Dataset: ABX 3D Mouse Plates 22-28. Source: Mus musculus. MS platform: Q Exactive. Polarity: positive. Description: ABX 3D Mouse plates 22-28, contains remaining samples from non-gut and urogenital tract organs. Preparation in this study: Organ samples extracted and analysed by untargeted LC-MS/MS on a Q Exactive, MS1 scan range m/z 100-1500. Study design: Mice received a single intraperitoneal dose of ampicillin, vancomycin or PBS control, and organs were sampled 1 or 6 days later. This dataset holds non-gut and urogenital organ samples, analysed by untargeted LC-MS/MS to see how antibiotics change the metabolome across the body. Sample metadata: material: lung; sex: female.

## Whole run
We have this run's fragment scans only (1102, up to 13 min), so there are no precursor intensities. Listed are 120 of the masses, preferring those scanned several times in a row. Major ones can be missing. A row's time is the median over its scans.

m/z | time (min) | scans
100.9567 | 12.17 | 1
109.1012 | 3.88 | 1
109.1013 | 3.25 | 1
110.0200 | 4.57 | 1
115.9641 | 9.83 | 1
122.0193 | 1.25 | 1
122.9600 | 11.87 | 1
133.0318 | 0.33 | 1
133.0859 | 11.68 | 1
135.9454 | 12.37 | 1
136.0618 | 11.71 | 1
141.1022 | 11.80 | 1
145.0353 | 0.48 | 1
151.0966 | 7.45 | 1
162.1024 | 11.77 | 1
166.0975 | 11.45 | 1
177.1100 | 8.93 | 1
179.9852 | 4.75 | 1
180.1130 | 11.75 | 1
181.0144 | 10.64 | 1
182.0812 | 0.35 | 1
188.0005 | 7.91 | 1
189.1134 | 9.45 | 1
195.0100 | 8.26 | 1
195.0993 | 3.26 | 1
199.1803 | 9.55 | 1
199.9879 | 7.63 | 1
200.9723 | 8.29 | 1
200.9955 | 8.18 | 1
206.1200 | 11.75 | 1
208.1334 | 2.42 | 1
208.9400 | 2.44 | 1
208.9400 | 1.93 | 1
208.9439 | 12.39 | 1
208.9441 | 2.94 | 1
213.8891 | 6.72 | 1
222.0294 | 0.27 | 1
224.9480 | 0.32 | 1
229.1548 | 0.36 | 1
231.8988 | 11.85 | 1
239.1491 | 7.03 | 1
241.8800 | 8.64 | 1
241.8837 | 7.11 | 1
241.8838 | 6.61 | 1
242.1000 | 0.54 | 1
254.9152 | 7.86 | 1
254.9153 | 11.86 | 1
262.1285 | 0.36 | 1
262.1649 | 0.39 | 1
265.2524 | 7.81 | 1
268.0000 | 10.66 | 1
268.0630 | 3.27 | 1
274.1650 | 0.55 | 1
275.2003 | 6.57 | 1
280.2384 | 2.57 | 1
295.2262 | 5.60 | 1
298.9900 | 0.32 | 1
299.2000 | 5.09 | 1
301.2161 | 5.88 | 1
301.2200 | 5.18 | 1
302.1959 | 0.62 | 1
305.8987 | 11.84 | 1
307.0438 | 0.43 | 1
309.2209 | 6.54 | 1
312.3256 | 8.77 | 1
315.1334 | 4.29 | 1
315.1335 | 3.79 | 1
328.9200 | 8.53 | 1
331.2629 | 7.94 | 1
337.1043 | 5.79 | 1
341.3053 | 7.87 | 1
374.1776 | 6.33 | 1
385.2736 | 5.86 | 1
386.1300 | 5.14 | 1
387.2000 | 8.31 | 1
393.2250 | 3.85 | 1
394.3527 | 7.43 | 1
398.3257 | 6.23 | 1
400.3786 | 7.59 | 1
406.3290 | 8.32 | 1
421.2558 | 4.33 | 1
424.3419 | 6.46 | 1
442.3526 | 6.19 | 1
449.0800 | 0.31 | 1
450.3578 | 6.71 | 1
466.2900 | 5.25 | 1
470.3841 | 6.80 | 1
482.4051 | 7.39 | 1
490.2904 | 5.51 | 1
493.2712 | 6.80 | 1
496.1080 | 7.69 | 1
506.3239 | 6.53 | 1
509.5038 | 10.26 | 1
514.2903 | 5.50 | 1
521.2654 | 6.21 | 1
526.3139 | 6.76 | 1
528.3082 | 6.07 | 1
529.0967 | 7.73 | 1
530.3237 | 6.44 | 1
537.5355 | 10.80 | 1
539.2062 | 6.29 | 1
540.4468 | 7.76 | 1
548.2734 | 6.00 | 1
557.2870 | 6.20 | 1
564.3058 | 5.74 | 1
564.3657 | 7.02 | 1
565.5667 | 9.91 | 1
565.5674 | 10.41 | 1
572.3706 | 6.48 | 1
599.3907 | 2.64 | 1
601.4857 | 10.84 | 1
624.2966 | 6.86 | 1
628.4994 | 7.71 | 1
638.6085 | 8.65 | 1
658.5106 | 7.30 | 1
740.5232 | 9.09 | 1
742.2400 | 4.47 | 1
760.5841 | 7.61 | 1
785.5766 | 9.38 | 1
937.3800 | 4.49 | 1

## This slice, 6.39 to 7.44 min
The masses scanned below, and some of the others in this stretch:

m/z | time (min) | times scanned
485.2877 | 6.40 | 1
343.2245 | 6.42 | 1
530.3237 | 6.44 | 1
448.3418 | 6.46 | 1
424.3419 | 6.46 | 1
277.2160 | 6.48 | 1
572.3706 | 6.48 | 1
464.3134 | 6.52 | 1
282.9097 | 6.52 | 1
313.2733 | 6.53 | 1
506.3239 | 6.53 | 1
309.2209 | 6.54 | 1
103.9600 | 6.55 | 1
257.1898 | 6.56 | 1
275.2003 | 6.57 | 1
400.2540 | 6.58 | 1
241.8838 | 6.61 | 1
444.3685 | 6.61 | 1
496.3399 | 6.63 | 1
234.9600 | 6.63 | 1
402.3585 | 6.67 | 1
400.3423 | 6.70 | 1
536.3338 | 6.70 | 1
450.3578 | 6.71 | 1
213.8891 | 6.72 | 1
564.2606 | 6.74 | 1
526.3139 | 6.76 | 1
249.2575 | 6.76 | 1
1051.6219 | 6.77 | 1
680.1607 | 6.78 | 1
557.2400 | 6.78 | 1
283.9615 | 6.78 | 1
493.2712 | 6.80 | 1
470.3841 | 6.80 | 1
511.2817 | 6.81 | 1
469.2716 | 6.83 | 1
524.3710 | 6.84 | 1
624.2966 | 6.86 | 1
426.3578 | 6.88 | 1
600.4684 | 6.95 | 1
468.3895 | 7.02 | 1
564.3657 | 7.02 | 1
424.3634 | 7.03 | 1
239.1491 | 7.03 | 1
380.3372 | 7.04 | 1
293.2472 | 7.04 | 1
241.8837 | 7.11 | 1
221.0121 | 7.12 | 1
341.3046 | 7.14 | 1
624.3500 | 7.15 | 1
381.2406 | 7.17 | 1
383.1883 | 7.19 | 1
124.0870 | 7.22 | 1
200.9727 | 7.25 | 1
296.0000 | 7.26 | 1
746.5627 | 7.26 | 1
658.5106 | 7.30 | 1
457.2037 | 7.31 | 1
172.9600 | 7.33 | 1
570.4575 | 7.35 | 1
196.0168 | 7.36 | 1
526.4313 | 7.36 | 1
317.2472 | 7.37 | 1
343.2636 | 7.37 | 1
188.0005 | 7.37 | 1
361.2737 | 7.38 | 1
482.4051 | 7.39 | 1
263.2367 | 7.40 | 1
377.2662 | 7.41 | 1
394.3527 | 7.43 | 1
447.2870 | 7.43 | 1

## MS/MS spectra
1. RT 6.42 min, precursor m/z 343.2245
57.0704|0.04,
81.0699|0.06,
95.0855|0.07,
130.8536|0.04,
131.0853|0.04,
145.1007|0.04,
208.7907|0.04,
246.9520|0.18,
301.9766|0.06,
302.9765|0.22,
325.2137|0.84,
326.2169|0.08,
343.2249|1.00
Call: Ion C20H32NaO3+, likely [M+Na]+ of C20H32O3; structure open. Confidence 0.93.
Structure candidates for C20H32O3 [M+Na]+, most likely first:
- Isonerylgeraniol-18-oic acid, CC(C)=CCCC(=CCCC(C)=CCCC(C)=CCO)C(=O)O, p=10%
- CC(C)=CCCC(=CCCC(C=O)=CCCC(C)=CCO)CO, p=9%
- omega-hydroxygeranylgeranic acid, CC(=CCCC(C)=CCCC(C)=CCCC(C)=CC(=O)O)CO, p=6%
- CC(C)=CCCC(C)=CCCC(=CCCC(C)=CC(=O)O)CO, p=4%
- other, p=71%

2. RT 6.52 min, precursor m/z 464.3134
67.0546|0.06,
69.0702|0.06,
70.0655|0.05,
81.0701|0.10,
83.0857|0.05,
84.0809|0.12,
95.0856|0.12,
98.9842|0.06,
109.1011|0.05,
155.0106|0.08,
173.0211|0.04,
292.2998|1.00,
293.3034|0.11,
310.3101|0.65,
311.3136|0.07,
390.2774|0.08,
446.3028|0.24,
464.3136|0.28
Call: Ion C23H47NO6P+, likely [M+H]+ of C23H46NO6P; structure open. Confidence 0.98. Class: Glycerophospholipids.
Structure candidates for C23H46NO6P [M+H]+, most likely first:
- CCCCCC=CCC=CCCCCCCCCNCCOP(=O)(O)OCC(O)CO (in silico), p=13%
- other, p=87%

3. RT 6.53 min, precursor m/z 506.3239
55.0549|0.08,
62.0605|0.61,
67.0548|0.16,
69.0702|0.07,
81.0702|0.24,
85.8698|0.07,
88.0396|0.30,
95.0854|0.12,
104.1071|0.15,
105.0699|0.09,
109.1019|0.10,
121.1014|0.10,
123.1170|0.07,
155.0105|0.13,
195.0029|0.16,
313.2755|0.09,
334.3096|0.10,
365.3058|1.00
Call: Ion formula C25H49NO7P+; adduct and structure open. Confidence 1.00. Class: Glycerophospholipids.

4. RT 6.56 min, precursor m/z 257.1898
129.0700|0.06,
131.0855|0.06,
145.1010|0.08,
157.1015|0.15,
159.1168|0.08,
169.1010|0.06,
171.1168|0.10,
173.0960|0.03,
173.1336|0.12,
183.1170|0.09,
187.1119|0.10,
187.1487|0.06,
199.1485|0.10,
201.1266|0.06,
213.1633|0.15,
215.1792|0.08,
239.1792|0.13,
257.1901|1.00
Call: Ion formula C18H25O+; adduct and structure open. Confidence 1.00.

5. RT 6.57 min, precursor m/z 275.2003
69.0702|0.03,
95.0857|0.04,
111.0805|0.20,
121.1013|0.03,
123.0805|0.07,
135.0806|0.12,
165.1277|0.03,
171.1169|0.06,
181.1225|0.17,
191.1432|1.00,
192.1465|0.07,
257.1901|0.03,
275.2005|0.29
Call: Assigned product ions: 191.1432 C13H19O+, 181.1225 C11H17O2+, 171.1169 C13H15+, 135.0806 C9H11O+, 123.0805 C8H11O+, 111.0805 C7H11O+. Ion formula C18H27O2+; adduct and structure open. Confidence 1.00.

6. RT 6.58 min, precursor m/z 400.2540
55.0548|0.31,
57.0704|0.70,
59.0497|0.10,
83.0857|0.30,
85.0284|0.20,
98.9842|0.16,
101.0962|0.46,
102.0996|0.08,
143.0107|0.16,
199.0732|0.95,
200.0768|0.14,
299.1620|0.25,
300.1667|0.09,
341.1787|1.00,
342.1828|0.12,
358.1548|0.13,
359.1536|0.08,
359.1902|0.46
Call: Best ion formula, uncertain: C18H40O7P+. What was isolated is the M+1 isotope of that ion. Confidence 0.82.

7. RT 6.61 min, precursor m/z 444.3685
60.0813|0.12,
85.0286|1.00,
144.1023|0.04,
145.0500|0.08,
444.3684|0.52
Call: [M+H]+ of CAR 18:0;O, C25H49NO5 (rule-based lipid annotation).

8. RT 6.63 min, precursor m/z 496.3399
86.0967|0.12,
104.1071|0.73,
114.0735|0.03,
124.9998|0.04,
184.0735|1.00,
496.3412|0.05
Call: [M+H]+ of LPC 16:0, C24H50NO7P (rule-based lipid annotation).

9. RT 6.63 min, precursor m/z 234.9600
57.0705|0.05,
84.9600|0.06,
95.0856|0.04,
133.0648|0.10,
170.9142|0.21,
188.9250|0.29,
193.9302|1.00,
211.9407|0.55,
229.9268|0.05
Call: Likely inorganic or metal-containing ion. Confidence 0.80.

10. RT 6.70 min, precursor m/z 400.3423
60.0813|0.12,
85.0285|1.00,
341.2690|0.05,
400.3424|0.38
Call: Assigned product ions: 85.0285 C4H5O2+, 60.0813 C3H10N+. Ion formula C23H46NO4+; adduct and structure open. Confidence 1.00. Class: Fatty Acyls.

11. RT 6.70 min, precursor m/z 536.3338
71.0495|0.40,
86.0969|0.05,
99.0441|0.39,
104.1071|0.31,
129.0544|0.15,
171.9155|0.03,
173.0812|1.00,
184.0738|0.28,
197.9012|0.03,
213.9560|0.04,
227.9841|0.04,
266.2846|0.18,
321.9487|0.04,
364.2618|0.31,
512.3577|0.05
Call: Ion formula C26H51NO8P+; adduct and structure open. Confidence 0.98. Class: Glycerophospholipids.

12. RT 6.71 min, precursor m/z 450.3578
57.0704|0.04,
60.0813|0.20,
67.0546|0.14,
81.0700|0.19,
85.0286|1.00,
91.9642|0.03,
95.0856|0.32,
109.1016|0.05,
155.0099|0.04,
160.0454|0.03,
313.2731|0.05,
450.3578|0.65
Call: Ion formula C27H48NO4+; adduct and structure open. Confidence 1.00. Class: Fatty Acyls.

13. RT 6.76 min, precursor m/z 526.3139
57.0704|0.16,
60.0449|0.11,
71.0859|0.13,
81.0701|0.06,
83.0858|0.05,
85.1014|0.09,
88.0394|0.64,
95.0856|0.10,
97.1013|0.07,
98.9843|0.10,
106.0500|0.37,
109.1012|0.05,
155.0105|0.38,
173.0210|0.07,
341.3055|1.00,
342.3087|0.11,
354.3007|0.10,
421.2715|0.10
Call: A weak lead: LPS 18:0, C24H48NO9P, [M+H]+. Confidence 0.70.

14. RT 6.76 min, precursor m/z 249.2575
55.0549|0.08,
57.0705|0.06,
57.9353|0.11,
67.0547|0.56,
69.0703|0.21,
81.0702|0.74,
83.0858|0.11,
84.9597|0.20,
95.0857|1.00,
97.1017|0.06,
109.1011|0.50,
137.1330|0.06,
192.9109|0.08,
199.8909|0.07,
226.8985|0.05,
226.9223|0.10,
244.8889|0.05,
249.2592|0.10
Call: Ion formula C18H33+; adduct and structure open. Confidence 1.00.

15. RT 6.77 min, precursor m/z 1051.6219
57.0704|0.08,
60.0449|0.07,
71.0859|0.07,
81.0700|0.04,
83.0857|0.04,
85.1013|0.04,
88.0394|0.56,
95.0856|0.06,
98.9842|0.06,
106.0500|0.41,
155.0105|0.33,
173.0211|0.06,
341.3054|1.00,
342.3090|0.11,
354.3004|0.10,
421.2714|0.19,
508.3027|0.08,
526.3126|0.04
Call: Comes out with scan 13, and together they fit one molecule, C24H48NO9P, as [M+H]+ there and [2M+H]+ here. The ion is then C48H97N2O18P2+.

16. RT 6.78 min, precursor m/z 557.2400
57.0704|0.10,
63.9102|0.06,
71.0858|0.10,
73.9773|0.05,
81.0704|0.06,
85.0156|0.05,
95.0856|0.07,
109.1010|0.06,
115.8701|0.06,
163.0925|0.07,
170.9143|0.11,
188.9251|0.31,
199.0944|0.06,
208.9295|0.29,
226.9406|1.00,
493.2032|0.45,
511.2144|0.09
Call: Fragments with one fitting formula: 109.1010 C8H13+, 95.0856 C7H11+, 81.0704 C6H9+, 71.0858 C5H11+, 57.0704 C4H9+. No confident formula. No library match.

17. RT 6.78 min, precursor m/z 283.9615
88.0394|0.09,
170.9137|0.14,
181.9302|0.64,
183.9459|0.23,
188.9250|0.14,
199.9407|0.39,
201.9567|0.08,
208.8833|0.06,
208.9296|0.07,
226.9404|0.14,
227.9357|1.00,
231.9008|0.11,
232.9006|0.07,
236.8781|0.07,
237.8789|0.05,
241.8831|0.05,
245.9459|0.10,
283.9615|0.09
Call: Likely inorganic or metal-containing ion. Confidence 0.65.

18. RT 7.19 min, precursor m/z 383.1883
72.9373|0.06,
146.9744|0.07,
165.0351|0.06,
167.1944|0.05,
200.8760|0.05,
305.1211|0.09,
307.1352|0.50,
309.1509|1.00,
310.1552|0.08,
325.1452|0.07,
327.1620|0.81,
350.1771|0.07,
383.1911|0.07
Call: Probably not a sample metabolite as such: iron adduct ion, FeC14H37N3O3S+. Confidence 0.61.

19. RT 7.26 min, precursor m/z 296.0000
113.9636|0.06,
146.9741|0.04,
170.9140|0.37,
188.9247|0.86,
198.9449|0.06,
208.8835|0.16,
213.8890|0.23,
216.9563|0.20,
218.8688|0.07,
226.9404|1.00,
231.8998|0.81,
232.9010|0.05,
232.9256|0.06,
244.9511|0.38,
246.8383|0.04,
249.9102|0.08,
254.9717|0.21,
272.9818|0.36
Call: Likely inorganic or metal-containing ion. Confidence 0.80.

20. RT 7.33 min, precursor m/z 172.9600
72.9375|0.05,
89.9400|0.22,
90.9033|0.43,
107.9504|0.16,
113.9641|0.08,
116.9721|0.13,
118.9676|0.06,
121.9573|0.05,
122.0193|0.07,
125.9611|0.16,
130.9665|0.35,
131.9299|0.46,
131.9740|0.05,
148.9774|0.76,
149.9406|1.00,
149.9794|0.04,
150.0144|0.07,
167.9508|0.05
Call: Likely inorganic or metal-containing ion. Confidence 0.80.

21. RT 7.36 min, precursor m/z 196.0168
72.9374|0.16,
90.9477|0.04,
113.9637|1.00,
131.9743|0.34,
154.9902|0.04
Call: Likely inorganic or metal-containing ion. Confidence 0.80.

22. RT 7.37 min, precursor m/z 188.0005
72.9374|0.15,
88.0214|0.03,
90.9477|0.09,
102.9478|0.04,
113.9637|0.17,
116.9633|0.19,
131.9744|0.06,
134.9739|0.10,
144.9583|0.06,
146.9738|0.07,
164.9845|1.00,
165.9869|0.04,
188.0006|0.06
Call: Likely inorganic or metal-containing ion. Confidence 0.80.

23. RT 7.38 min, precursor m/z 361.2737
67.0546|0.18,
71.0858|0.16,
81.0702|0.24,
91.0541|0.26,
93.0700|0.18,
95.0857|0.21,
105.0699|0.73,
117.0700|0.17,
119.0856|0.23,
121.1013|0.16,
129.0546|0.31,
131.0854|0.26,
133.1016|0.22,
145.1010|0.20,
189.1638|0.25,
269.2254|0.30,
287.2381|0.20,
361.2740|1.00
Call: Fragments: 131.0854 C10H11+, 129.0546 C6H9O3+, 105.0699 C8H9+, 91.0541 C7H7+. Probably MG 20:4, C23H38O4, as [M+H-H2O]+. Confidence 0.71.

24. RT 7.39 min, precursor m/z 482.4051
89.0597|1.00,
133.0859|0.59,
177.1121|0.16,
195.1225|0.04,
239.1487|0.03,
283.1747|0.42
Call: Ion C25H56NO7+, likely [M+NH4]+ of C25H52O7; structure open. Confidence 0.89. Class: Organooxygen compounds.
Structure candidates for C25H52O7 [M+NH4]+, most likely first:
- CCCCCCCCCCCCCOCCOCCOCCOCCOCCOCCO, p=27%
- CCCCCCCCCCCC(C)OCCOCCOCCOCCOCCOCCO (in silico), p=8%
- other, p=65%

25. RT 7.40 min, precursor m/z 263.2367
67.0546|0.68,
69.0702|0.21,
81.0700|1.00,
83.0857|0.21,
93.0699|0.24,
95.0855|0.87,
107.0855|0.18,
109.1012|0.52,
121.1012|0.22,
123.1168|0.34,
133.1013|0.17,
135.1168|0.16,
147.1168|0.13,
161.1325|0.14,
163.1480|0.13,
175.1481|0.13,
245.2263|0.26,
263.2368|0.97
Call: Losses from the precursor: H2O to 245.2263. Assigned product ions: 245.2263 C18H29+, 123.1168 C9H15+, 109.1012 C8H13+, 95.0855 C7H11+, 81.0700 C6H9+, 67.0546 C5H7+. Ion formula C18H31O+; adduct and structure open. Confidence 1.00. Class: Fatty Acyls.

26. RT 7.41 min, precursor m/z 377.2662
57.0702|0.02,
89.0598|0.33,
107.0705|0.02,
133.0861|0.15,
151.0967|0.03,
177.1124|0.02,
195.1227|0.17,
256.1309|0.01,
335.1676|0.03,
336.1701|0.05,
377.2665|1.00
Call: A weak lead: MG 18:2, C21H38O4, [M+Na]+. This ion alone may not settle the call. Confidence 0.54.

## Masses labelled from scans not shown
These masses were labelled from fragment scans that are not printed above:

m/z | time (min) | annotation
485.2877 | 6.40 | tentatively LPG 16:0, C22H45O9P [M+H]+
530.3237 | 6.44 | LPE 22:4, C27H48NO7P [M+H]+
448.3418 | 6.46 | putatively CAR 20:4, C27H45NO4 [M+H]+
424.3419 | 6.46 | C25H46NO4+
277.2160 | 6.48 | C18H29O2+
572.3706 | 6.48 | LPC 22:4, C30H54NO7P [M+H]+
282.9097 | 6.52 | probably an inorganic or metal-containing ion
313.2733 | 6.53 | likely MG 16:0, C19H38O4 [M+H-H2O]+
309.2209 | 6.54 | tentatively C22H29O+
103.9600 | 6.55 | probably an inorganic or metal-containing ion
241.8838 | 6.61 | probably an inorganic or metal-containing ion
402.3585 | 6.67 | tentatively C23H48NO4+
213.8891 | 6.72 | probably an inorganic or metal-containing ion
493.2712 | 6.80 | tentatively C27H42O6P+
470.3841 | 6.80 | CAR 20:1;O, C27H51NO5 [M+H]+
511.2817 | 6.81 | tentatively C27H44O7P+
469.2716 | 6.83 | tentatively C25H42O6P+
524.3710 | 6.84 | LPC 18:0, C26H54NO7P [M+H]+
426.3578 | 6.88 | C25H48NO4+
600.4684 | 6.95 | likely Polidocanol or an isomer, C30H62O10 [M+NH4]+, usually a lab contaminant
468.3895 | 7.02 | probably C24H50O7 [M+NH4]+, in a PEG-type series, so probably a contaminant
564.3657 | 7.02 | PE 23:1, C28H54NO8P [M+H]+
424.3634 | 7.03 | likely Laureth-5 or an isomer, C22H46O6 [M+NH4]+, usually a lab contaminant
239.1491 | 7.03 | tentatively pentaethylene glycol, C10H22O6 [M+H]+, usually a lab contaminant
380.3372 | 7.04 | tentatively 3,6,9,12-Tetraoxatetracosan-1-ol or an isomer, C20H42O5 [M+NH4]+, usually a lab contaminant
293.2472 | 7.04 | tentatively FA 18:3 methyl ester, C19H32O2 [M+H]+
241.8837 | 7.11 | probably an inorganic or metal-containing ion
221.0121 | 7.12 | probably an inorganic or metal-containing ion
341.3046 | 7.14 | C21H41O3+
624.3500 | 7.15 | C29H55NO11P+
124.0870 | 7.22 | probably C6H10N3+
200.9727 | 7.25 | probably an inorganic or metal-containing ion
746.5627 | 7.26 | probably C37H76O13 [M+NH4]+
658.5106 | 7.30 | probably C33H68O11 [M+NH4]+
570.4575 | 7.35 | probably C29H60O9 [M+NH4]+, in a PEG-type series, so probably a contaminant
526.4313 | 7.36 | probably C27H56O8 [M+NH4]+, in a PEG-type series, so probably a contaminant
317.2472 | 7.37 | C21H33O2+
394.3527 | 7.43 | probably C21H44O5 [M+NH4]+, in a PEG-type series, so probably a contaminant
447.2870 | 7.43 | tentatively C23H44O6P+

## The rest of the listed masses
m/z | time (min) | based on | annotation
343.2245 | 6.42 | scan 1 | probably C20H32O3 [M+Na]+
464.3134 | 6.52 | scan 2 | probably C23H46NO6P [M+H]+
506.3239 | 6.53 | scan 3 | C25H49NO7P+
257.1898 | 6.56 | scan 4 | C18H25O+
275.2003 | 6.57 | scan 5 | C18H27O2+
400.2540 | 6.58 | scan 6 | perhaps an isotope peak of C18H40O7P+
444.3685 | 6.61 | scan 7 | CAR 18:0;O, C25H49NO5 [M+H]+
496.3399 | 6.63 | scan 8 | LPC 16:0, C24H50NO7P [M+H]+
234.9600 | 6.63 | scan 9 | probably an inorganic or metal-containing ion
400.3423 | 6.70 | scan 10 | C23H46NO4+
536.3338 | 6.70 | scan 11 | C26H51NO8P+
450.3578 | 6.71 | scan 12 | C27H48NO4+
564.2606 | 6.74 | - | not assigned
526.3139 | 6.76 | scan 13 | tentatively LPS 18:0, C24H48NO9P [M+H]+
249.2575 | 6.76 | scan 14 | C18H33+
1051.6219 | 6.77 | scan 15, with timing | probably [2M+H]+ of the molecule that gives 526.3139 (tentatively LPS 18:0)
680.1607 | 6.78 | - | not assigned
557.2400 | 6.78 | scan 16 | not assigned
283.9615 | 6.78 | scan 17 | probably an inorganic or metal-containing ion
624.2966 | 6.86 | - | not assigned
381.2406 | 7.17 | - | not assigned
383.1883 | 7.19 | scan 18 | probably an iron adduct ion
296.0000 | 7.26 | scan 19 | probably an inorganic or metal-containing ion
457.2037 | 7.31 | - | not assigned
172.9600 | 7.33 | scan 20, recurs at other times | probably an inorganic or metal-containing ion (perhaps background, or a peak's tail)
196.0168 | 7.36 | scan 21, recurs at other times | probably an inorganic or metal-containing ion (perhaps background, or a peak's tail)
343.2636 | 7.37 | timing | probably [M+H-2H2O]+ of the molecule that gives 361.2737 (likely MG 20:4)
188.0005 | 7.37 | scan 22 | probably an inorganic or metal-containing ion
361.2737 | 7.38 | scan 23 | likely MG 20:4, C23H38O4 [M+H-H2O]+
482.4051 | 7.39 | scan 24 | probably C25H52O7 [M+NH4]+, in a PEG-type series, so probably a contaminant
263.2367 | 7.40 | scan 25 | C18H31O+
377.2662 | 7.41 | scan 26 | tentatively MG 18:2, C21H38O4 [M+Na]+

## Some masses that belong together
- At 6.76 min, 2 masses probably come from one molecule, tentatively LPS 18:0 (C24H48NO9P): 526.3139 [M+H]+ and 1051.6219 [2M+H]+.
- At 7.38 min, 2 masses probably come from one molecule, likely MG 20:4 (C23H38O4): 361.2737 [M+H-H2O]+ and 343.2636 [M+H-2H2O]+.